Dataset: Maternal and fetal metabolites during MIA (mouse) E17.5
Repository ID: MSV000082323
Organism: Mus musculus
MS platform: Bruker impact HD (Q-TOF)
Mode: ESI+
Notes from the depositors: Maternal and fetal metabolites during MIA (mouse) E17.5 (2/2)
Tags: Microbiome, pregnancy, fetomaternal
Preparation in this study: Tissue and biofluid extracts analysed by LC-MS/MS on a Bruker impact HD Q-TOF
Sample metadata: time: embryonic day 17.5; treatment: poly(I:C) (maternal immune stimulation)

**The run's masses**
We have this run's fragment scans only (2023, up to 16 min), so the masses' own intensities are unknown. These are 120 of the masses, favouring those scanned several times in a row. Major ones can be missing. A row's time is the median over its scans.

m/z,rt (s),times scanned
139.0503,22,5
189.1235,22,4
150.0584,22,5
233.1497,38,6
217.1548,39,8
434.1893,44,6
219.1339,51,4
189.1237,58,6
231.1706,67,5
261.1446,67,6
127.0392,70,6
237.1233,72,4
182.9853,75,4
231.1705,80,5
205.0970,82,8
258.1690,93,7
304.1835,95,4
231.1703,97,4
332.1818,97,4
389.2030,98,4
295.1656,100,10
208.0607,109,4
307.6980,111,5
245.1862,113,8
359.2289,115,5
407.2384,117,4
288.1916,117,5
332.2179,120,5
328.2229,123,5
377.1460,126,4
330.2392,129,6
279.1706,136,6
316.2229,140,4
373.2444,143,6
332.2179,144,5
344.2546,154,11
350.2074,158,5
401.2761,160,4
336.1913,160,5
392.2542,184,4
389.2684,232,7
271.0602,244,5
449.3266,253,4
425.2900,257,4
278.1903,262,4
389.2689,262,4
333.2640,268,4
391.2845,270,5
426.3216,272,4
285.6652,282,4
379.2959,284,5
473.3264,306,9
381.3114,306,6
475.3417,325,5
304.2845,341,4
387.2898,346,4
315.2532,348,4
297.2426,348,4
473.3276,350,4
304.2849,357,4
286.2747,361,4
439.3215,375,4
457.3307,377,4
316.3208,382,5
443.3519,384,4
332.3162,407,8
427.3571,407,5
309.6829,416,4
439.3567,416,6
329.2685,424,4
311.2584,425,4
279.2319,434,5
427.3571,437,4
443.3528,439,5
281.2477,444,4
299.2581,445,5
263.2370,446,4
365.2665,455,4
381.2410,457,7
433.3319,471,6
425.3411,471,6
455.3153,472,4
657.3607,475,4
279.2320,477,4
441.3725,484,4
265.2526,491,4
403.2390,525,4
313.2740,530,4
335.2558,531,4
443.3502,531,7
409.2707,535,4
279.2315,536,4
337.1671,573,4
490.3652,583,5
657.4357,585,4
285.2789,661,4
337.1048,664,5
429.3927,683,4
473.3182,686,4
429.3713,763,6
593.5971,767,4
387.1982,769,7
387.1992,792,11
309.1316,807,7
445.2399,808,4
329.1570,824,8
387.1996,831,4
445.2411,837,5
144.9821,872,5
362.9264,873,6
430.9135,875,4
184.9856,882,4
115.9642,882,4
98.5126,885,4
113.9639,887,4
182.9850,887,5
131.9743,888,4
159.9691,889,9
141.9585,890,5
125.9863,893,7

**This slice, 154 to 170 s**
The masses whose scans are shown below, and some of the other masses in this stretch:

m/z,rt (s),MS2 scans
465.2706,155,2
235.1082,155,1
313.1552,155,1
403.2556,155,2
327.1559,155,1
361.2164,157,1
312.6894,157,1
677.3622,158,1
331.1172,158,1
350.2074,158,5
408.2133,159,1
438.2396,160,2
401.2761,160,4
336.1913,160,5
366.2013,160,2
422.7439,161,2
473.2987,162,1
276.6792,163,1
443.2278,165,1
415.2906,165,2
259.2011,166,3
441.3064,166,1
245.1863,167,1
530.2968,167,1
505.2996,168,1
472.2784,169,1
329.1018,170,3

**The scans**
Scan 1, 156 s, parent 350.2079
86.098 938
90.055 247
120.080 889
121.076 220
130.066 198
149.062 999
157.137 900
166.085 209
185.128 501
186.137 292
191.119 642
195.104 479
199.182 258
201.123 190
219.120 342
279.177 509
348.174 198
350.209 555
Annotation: Tentative composition C18H28N3O4+.

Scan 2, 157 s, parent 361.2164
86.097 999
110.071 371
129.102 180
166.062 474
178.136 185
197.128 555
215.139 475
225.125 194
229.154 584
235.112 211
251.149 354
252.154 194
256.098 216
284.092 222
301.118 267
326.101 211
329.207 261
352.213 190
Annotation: Small ions: 86.097 C5H12N+. Possible markers: 86.097 (leucine or isoleucine immonium).

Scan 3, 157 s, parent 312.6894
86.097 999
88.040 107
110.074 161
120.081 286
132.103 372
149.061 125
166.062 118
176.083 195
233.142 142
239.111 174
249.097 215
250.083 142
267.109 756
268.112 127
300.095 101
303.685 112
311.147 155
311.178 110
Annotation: Small ions: 88.040 C3H6NO2+, 86.097 C5H12N+. Possible markers: 86.097 (leucine or isoleucine immonium).

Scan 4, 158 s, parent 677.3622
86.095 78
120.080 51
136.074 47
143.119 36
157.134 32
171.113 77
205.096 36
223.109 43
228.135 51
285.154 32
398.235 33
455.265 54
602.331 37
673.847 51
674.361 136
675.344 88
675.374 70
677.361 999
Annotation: Mass differences fit C2H5NO2 to 602.331. Small ions: 143.119 C7H15N2O+.

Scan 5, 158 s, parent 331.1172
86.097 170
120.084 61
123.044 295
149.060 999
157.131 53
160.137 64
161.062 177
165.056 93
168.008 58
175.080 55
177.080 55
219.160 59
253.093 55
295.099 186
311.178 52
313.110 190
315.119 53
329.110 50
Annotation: Small ions: 86.097 C5H12N+. Possible markers: 86.097 (leucine or isoleucine immonium). Tentative formulas, best first: C10H25N2O6P2+, score 0.14.

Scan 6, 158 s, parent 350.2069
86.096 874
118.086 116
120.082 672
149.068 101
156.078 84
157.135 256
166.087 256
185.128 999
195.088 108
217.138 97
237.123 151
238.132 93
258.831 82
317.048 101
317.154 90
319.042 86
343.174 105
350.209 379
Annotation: C18H28N3O4+; most likely C18H27N3O4 as [M+H]+. No structure assigned.
Chance of each structure for C18H27N3O4 [M+H]+: Leu-Ala-Phe, CC(C)CC(N)C(=O)NC(C)C(=O)NC(Cc1ccccc1)C(=O)O, p=20% | Ala-Leu-Phe, CC(C)CC(NC(=O)C(C)N)C(=O)NC(Cc1ccccc1)C(=O)O, p=15% | Ile-Ala-Phe, CCC(C)C(N)C(=O)NC(C)C(=O)NC(Cc1ccccc1)C(=O)O, p=6% | Ala-Ile-Phe, CCC(C)C(NC(=O)C(C)N)C(=O)NC(Cc1ccccc1)C(=O)O, p=4% | other, p=55%
Peak formulas, by exact mass: 86.096 = C5H12N+ | 118.086 = C5H12NO2+ | 120.082 = C8H10N+ | 166.087 = C9H12NO2+ | 185.128 = C9H17N2O2+ | 237.123 = C12H17N2O3+ | 350.209 = precursor

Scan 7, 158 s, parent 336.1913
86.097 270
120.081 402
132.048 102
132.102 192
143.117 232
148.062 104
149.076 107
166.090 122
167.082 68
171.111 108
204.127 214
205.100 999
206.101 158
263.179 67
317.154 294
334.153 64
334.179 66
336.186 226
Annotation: Tentative composition C17H26N3O4+.
Chance of each structure for C17H25N3O4 [M+H]+: Phe-Gly-Leu, CC(C)CC(NC(=O)CNC(=O)C(N)Cc1ccccc1)C(=O)O, p=16% | Gly-Leu-Phe, CC(C)CC(NC(=O)CN)C(=O)NC(Cc1ccccc1)C(=O)O, p=12% | Phe-Gly-Ile, CCC(C)C(NC(=O)CNC(=O)C(N)Cc1ccccc1)C(=O)O, p=8% | Leu-Gly-Phe, CC(C)CC(N)C(=O)NCC(=O)NC(Cc1ccccc1)C(=O)O, p=7% | other, p=57%
Peak formulas, by exact mass: 86.097 = C5H12N+ | 120.081 = C8H10N+ | 132.102 = C6H14NO2+ | 143.117 = C7H15N2O+ | 148.062 = C5H10NO4+ | 167.082 = C8H11N2O2+ | 205.100 = C16H13+

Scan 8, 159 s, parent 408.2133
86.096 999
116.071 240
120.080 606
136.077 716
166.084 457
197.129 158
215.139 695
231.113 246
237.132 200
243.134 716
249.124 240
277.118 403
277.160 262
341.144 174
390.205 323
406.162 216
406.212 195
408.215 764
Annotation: [M+H]+ of C20H29N3O6; a weak lead is Glu-Ile-Phe, CCC(C)C(NC(=O)C(N)CCC(=O)O)C(=O)NC(Cc1ccccc1)C(=O)O or something close to it.
Chance of each structure for C20H29N3O6 [M+H]+: Glu-Ile-Phe, CCC(C)C(NC(=O)C(N)CCC(=O)O)C(=O)NC(Cc1ccccc1)C(=O)O, p=7% | Leu-Glu-Phe, CC(C)CC(N)C(=O)NC(CCC(=O)O)C(=O)NC(Cc1ccccc1)C(=O)O, p=4% | other, p=89%
Peak formulas, by exact mass: 86.096 = C5H12N+ | 116.071 = C5H10NO2+ | 120.080 = C8H10N+ | 197.129 = C10H17N2O2+ | 215.139 = C10H19N2O3+ | 231.113 = C13H15N2O2+ | 237.132 = C10H21O6+ | 243.134 = C11H19N2O4+ | 249.124 = C13H17N2O3+ | 277.118 = C14H17N2O4+ | 390.205 = C20H28N3O5+ | 408.215 = precursor

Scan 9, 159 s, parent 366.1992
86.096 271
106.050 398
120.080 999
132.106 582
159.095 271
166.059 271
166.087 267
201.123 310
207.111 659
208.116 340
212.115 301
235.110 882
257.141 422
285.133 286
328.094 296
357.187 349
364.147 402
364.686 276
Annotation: Small ions: 106.050 C3H8NO3+, 86.096 C5H12N+. Possible markers: 86.096 (leucine or isoleucine immonium).

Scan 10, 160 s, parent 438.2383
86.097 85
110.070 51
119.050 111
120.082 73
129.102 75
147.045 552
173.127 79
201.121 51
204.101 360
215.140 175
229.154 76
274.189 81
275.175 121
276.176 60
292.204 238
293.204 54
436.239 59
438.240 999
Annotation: Tentatively Dicoumaroyl Spermidine, O=C(C=Cc1ccc(O)cc1)NCCCCNCCCNC(=O)C=Cc1ccc(O)cc1 (C25H31N3O4, [M+H]+).
Chance of each structure for C25H31N3O4 [M+H]+: Dicoumaroyl Spermidine, O=C(C=Cc1ccc(O)cc1)NCCCCNCCCNC(=O)C=Cc1ccc(O)cc1, p=56% | O=C1CC(c2ccc(O)cc2)NCCCN(C(=O)C=Cc2ccc(O)cc2)CCCCN1, p=14% | other, p=30%
Peak formulas, by exact mass: 86.097 = C5H12N+ | 110.070 = C5H8N3+ | 119.050 = C8H7O+ | 120.082 = C8H10N+ | 129.102 = C6H13N2O+ | 147.045 = C9H7O2+ | 173.127 = C8H17N2O2+ | 204.101 = C12H14NO2+ | 215.140 = C10H19N2O3+ | 229.154 = C11H21N2O3+ | 275.175 = C16H23N2O2+ | 293.204 = C20H25N2+ | 438.240 = precursor

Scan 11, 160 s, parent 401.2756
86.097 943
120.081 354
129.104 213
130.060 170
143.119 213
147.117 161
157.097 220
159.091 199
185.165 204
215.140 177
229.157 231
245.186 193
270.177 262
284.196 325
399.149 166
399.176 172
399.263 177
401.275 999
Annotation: C19H37N4O5+; most likely C19H36N4O5 as [M+H]+. No structure assigned. This scan alone may not settle the call.
Peak formulas, by exact mass: 86.097 = C5H12N+ | 120.081 = C8H10N+ | 130.060 = C4H8N3O2+ | 143.119 = C7H15N2O+ | 147.117 = C11H15+ | 157.097 = C7H13N2O2+ | 159.091 = C10H11N2+ | 185.165 = C10H21N2O+ | 215.140 = C10H19N2O3+ | 229.157 = C16H21O+ | 245.186 = C12H25N2O3+ | 284.196 = C14H26N3O3+ | 401.275 = precursor

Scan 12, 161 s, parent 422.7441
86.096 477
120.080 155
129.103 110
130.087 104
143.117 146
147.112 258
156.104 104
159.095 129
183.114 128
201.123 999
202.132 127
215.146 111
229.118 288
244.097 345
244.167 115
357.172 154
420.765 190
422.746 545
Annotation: Small ions: 130.087 C6H12NO2+, 86.096 C5H12N+. Possible markers: 86.096 (leucine or isoleucine immonium).

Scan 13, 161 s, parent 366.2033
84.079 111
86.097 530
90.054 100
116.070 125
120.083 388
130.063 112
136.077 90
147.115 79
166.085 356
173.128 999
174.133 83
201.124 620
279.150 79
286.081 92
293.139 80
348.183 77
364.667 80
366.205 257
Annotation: Tentative composition C18H28N3O5+.
Chance of each structure for C18H27N3O5 [M+H]+: Ser-Leu-Phe, CC(C)CC(NC(=O)C(N)CO)C(=O)NC(Cc1ccccc1)C(=O)O, p=18% | Ser-Ile-Phe, CCC(C)C(NC(=O)C(N)CO)C(=O)NC(Cc1ccccc1)C(=O)O, p=16% | Thr-Val-Phe, CC(C)C(NC(=O)C(N)C(C)O)C(=O)NC(Cc1ccccc1)C(=O)O, p=9% | Leu-Ser-Phe, CC(C)CC(N)C(=O)NC(CO)C(=O)NC(Cc1ccccc1)C(=O)O, p=9% | CC(C)CC(NC(=O)C(O)CN)C(=O)NC(Cc1ccccc1)C(=O)O, p=4% | other, p=44%
Peak formulas, by exact mass: 86.097 = C5H12N+ | 90.054 = C3H8NO2+ | 116.070 = C5H10NO2+ | 136.077 = C8H10NO+ | 173.128 = C8H17N2O2+ | 201.124 = C9H17N2O3+ | 293.139 = C16H21O5+ | 366.205 = precursor

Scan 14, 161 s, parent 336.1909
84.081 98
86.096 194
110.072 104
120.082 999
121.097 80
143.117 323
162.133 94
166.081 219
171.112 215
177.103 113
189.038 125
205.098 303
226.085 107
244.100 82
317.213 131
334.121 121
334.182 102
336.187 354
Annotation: Tentative composition C17H26N3O4+.
Chance of each structure for C17H25N3O4 [M+H]+: Gly-Leu-Phe, CC(C)CC(NC(=O)CN)C(=O)NC(Cc1ccccc1)C(=O)O, p=19% | Leu-Gly-Phe, CC(C)CC(N)C(=O)NCC(=O)NC(Cc1ccccc1)C(=O)O, p=17% | Phe-Gly-Leu, CC(C)CC(NC(=O)CNC(=O)C(N)Cc1ccccc1)C(=O)O, p=5% | Ile-Gly-Phe, CCC(C)C(N)C(=O)NCC(=O)NC(Cc1ccccc1)C(=O)O, p=4% | other, p=55%
Peak formulas, by exact mass: 84.081 = C5H10N+ | 86.096 = C5H12N+ | 110.072 = C5H8N3+ | 120.082 = C8H10N+ | 121.097 = C4H13N2O2+ | 143.117 = C7H15N2O+ | 166.081 = C4H12N3O4+ | 171.112 = C8H15N2O2+ | 177.103 = C10H13N2O+ | 205.098 = C11H13N2O2+ | 226.085 = C14H12NO2+

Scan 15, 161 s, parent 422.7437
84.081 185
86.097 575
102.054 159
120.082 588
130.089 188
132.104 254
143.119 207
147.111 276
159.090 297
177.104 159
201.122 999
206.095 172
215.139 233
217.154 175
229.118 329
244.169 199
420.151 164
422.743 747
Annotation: Small ions: 120.082 C8H10N+, 102.054 C4H8NO2+, 86.097 C5H12N+, 84.081 C5H10N+. Possible markers: 120.082 (phenylalanine immonium), 86.097 (leucine or isoleucine immonium), 84.081 (lysine or pipecolate immonium).

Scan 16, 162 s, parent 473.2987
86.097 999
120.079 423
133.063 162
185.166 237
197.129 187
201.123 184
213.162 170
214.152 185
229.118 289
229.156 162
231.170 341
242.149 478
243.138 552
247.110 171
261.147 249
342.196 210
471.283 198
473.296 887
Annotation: Tentative composition C22H41N4O7+. This spectrum alone may not be enough to confirm it.
Peak formulas, by exact mass: 86.097 = C5H12N+ | 185.166 = C10H21N2O+ | 197.129 = C10H17N2O2+ | 201.123 = C9H17N2O3+ | 229.118 = C10H17N2O4+ | 229.156 = C11H21N2O3+ | 231.170 = C11H23N2O3+ | 242.149 = C11H20N3O3+ | 243.138 = C16H19O2+ | 247.110 = C13H15N2O3+ | 473.296 = precursor

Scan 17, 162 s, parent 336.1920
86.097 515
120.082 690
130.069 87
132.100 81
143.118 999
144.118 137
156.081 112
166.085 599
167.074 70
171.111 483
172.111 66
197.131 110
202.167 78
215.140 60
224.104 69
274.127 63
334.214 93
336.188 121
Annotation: [M+H]+ of C17H25N3O4; a weak lead is Gly-Leu-Phe, CC(C)CC(NC(=O)CN)C(=O)NC(Cc1ccccc1)C(=O)O or something close to it.
Chance of each structure for C17H25N3O4 [M+H]+: Gly-Leu-Phe, CC(C)CC(NC(=O)CN)C(=O)NC(Cc1ccccc1)C(=O)O, p=29% | Gly-Ile-Phe, CCC(C)C(NC(=O)CN)C(=O)NC(Cc1ccccc1)C(=O)O, p=3% | other, p=68%
Peak formulas, by exact mass: 86.097 = C5H12N+ | 120.082 = C8H10N+ | 143.118 = C7H15N2O+ | 156.081 = C11H10N+ | 166.085 = C9H12NO2+ | 172.111 = C12H14N+ | 197.131 = C15H17+ | 215.140 = C10H19N2O3+ | 224.104 = C10H14N3O3+

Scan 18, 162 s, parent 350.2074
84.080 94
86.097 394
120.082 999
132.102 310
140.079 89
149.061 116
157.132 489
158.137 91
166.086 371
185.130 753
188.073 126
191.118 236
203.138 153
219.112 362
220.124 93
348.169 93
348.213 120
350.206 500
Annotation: [M+H]+ of C18H27N3O4; a weak lead is Ala-Leu-Phe, CC(C)CC(NC(=O)C(C)N)C(=O)NC(Cc1ccccc1)C(=O)O or something close to it. Class: Polypeptides.
Chance of each structure for C18H27N3O4 [M+H]+: Ala-Leu-Phe, CC(C)CC(NC(=O)C(C)N)C(=O)NC(Cc1ccccc1)C(=O)O, p=40% | Ala-Ile-Phe, CCC(C)C(NC(=O)C(C)N)C(=O)NC(Cc1ccccc1)C(=O)O, p=4% | Ala-Phe-Leu, CC(C)CC(NC(=O)C(Cc1ccccc1)NC(=O)C(C)N)C(=O)O, p=3% | other, p=53%
Peak formulas, by exact mass: 84.080 = C5H10N+ | 86.097 = C5H12N+ | 120.082 = C8H10N+ | 132.102 = C6H14NO2+ | 149.061 = C9H9O2+ | 166.086 = C9H12NO2+ | 185.130 = C9H17N2O2+ | 191.118 = C11H15N2O+ | 203.138 = C9H19N2O3+ | 219.112 = C12H15N2O2+ | 350.206 = precursor

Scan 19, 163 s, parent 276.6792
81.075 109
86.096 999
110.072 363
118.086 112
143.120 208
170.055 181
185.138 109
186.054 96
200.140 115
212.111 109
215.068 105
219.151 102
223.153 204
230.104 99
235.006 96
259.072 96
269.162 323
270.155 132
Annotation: No annotation.

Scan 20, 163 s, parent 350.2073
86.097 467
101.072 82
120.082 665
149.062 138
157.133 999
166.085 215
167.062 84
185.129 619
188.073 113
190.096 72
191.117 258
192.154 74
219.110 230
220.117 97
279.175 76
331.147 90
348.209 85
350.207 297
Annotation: [M+H]+ of C18H27N3O4; a weak lead is Ala-Leu-Phe, CC(C)CC(NC(=O)C(C)N)C(=O)NC(Cc1ccccc1)C(=O)O or something close to it. Class: Polypeptides.
Chance of each structure for C18H27N3O4 [M+H]+: Ala-Leu-Phe, CC(C)CC(NC(=O)C(C)N)C(=O)NC(Cc1ccccc1)C(=O)O, p=40% | Ala-Ile-Phe, CCC(C)C(NC(=O)C(C)N)C(=O)NC(Cc1ccccc1)C(=O)O, p=4% | Ala-Phe-Leu, CC(C)CC(NC(=O)C(Cc1ccccc1)NC(=O)C(C)N)C(=O)O, p=3% | other, p=53%
Peak formulas, by exact mass: 86.097 = C5H12N+ | 101.072 = C4H9N2O+ | 120.082 = C8H10N+ | 157.133 = C8H17N2O+ | 185.129 = C9H17N2O2+ | 191.117 = C11H15N2O+ | 350.207 = precursor

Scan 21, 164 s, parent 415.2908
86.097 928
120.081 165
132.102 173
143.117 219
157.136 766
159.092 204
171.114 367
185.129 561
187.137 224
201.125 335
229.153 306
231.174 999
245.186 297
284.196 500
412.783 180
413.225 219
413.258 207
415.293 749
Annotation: C20H39N4O5+; most likely C20H38N4O5 as [M+H]+. No structure assigned. This scan alone may not settle the call.
Peak formulas, by exact mass: 86.097 = C5H12N+ | 120.081 = C8H10N+ | 132.102 = C6H14NO2+ | 143.117 = C7H15N2O+ | 159.092 = C10H11N2+ | 171.114 = C8H15N2O2+ | 185.129 = C9H17N2O2+ | 201.125 = C9H17N2O3+ | 229.153 = C11H21N2O3+ | 245.186 = C12H25N2O3+ | 284.196 = C14H26N3O3+ | 415.293 = precursor

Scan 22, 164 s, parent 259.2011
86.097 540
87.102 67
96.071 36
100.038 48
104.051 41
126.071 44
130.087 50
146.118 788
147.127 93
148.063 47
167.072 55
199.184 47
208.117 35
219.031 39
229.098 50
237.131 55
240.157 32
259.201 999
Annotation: C13H27N2O3+; most likely C13H26N2O3 as [M+H]+. No structure assigned. This scan alone may not settle the call.
Chance of each structure for C13H26N2O3 [M+H]+: Leu-leu-ome, COC(=O)C(CC(C)C)NC(=O)C(N)CC(C)C, p=13% | CCC(C)C(NC(=O)C(N)CC(C)C)C(=O)OC (in silico), p=7% | methyl 2-(3-isopentylureido)-3-methylpentanoate, CCC(C)C(NC(=O)NCCC(C)C)C(=O)OC, p=3% | other, p=77%
Peak formulas, by exact mass: 86.097 = C5H12N+ | 104.051 = C7H6N+ | 130.087 = C6H12NO2+ | 146.118 = C7H16NO2+ | 259.201 = precursor

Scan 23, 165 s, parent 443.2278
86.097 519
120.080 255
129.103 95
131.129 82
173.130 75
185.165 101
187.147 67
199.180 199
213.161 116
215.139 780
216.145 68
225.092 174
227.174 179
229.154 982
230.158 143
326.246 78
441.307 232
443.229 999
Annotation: Small ions: 131.129 C5H15N4+, 86.097 C5H12N+.

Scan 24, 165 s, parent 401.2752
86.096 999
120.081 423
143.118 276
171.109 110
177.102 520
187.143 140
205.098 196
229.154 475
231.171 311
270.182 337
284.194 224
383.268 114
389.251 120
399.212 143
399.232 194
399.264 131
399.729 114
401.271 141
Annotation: C19H37N4O5+; most likely C19H36N4O5 as [M+H]+. No structure assigned. This scan alone may not settle the call.
Peak formulas, by exact mass: 86.096 = C5H12N+ | 120.081 = C8H10N+ | 143.118 = C7H15N2O+ | 177.102 = C10H13N2O+ | 205.098 = C11H13N2O2+ | 229.154 = C11H21N2O3+ | 231.171 = C11H23N2O3+ | 270.182 = C13H24N3O3+ | 383.268 = C19H35N4O4+

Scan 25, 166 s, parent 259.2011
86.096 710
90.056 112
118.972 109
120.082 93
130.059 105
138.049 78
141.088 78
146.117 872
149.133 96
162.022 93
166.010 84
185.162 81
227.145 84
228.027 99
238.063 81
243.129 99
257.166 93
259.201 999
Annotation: C13H27N2O3+; most likely C13H26N2O3 as [M+H]+. No structure assigned. Class: Carboxylic acids and derivatives.
Peak formulas, by exact mass: 86.096 = C5H12N+ | 120.082 = C8H10N+ | 146.117 = C7H16NO2+ | 149.133 = C11H17+ | 259.201 = precursor

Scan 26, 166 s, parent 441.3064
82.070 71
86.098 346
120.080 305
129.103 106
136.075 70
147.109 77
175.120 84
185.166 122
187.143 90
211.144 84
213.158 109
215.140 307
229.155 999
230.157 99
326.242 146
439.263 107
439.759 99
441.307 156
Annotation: C22H41N4O5+; most likely C22H40N4O5 as [M+H]+. No structure assigned.
Peak formulas, by exact mass: 86.098 = C5H12N+ | 120.080 = C8H10N+ | 129.103 = C6H13N2O+ | 136.075 = C8H10NO+ | 175.120 = C6H15N4O2+ | 185.166 = C10H21N2O+ | 187.143 = C9H19N2O2+ | 211.144 = C11H19N2O2+ | 215.140 = C10H19N2O3+ | 229.155 = C11H21N2O3+ | 326.242 = C17H32N3O3+ | 441.307 = precursor

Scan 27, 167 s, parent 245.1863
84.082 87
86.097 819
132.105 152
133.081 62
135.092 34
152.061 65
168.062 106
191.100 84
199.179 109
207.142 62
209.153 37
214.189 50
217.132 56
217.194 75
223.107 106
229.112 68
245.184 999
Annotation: [M+H]+ of C12H24N2O3; a weak lead is Leucylleucine, CC(C)CC(N)C(=O)NC(CC(C)C)C(=O)O or something close to it. Class: Carboxylic acids and derivatives.
Chance of each structure for C12H24N2O3 [M+H]+: Leucylleucine, CC(C)CC(N)C(=O)NC(CC(C)C)C(=O)O, p=30% | H-Leu-Ile-OH, CCC(C)C(NC(=O)C(N)CC(C)C)C(=O)O, p=6% | 2-(2-aminohexanoylamino)-4-methylpentanoic acid, CCCCC(N)C(=O)NC(CC(C)C)C(=O)O, p=4% | H-Ile-Leu-OH, CCC(C)C(N)C(=O)NC(CC(C)C)C(=O)O, p=4% | other, p=56%
Peak formulas, by exact mass: 84.082 = C5H10N+ | 86.097 = C5H12N+ | 245.184 = precursor

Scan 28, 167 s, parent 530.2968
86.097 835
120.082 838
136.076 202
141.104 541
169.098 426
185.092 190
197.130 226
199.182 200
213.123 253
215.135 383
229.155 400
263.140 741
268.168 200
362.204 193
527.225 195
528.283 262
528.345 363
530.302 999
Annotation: Small ions: 141.104 C7H13N2O+, 120.082 C8H10N+, 86.097 C5H12N+. Possible markers: 120.082 (phenylalanine immonium), 86.097 (leucine or isoleucine immonium).

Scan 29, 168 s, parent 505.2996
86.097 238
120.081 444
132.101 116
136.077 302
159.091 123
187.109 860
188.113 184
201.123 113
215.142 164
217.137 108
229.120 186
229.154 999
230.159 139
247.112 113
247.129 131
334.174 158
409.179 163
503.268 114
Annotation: Small ions: 136.077 C8H10NO+, 120.081 C8H10N+, 86.097 C5H12N+. Possible markers: 136.077 (tyrosine immonium), 120.081 (phenylalanine immonium), 86.097 (leucine or isoleucine immonium).

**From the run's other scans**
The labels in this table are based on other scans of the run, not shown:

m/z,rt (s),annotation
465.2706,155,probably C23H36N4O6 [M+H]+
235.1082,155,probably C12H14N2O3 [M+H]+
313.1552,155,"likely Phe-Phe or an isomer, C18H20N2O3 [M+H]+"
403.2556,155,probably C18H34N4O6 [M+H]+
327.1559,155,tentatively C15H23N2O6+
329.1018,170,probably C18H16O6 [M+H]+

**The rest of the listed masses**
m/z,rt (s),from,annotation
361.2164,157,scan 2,unassigned
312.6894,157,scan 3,unassigned
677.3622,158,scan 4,unassigned
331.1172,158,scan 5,unassigned
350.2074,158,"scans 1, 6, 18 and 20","tentatively Ala-Leu-Phe or an isomer, C18H27N3O4 [M+H]+"
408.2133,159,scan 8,"tentatively Glu-Ile-Phe or an isomer, C20H29N3O6 [M+H]+"
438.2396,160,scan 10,"tentatively Dicoumaroyl Spermidine, C25H31N3O4 [M+H]+"
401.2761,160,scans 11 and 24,probably C19H36N4O5 [M+H]+
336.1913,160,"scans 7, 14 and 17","tentatively Gly-Leu-Phe or an isomer, C17H25N3O4 [M+H]+"
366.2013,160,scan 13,tentatively C18H28N3O5+
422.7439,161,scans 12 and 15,unassigned
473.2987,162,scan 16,tentatively C22H41N4O7+
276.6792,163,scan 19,unassigned
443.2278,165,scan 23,unassigned
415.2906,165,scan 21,probably C20H38N4O5 [M+H]+
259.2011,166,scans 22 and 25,probably C13H26N2O3 [M+H]+
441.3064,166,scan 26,probably C22H40N4O5 [M+H]+
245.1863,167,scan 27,"tentatively Leucylleucine or an isomer, C12H24N2O3 [M+H]+"
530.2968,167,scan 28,unassigned
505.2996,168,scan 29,unassigned
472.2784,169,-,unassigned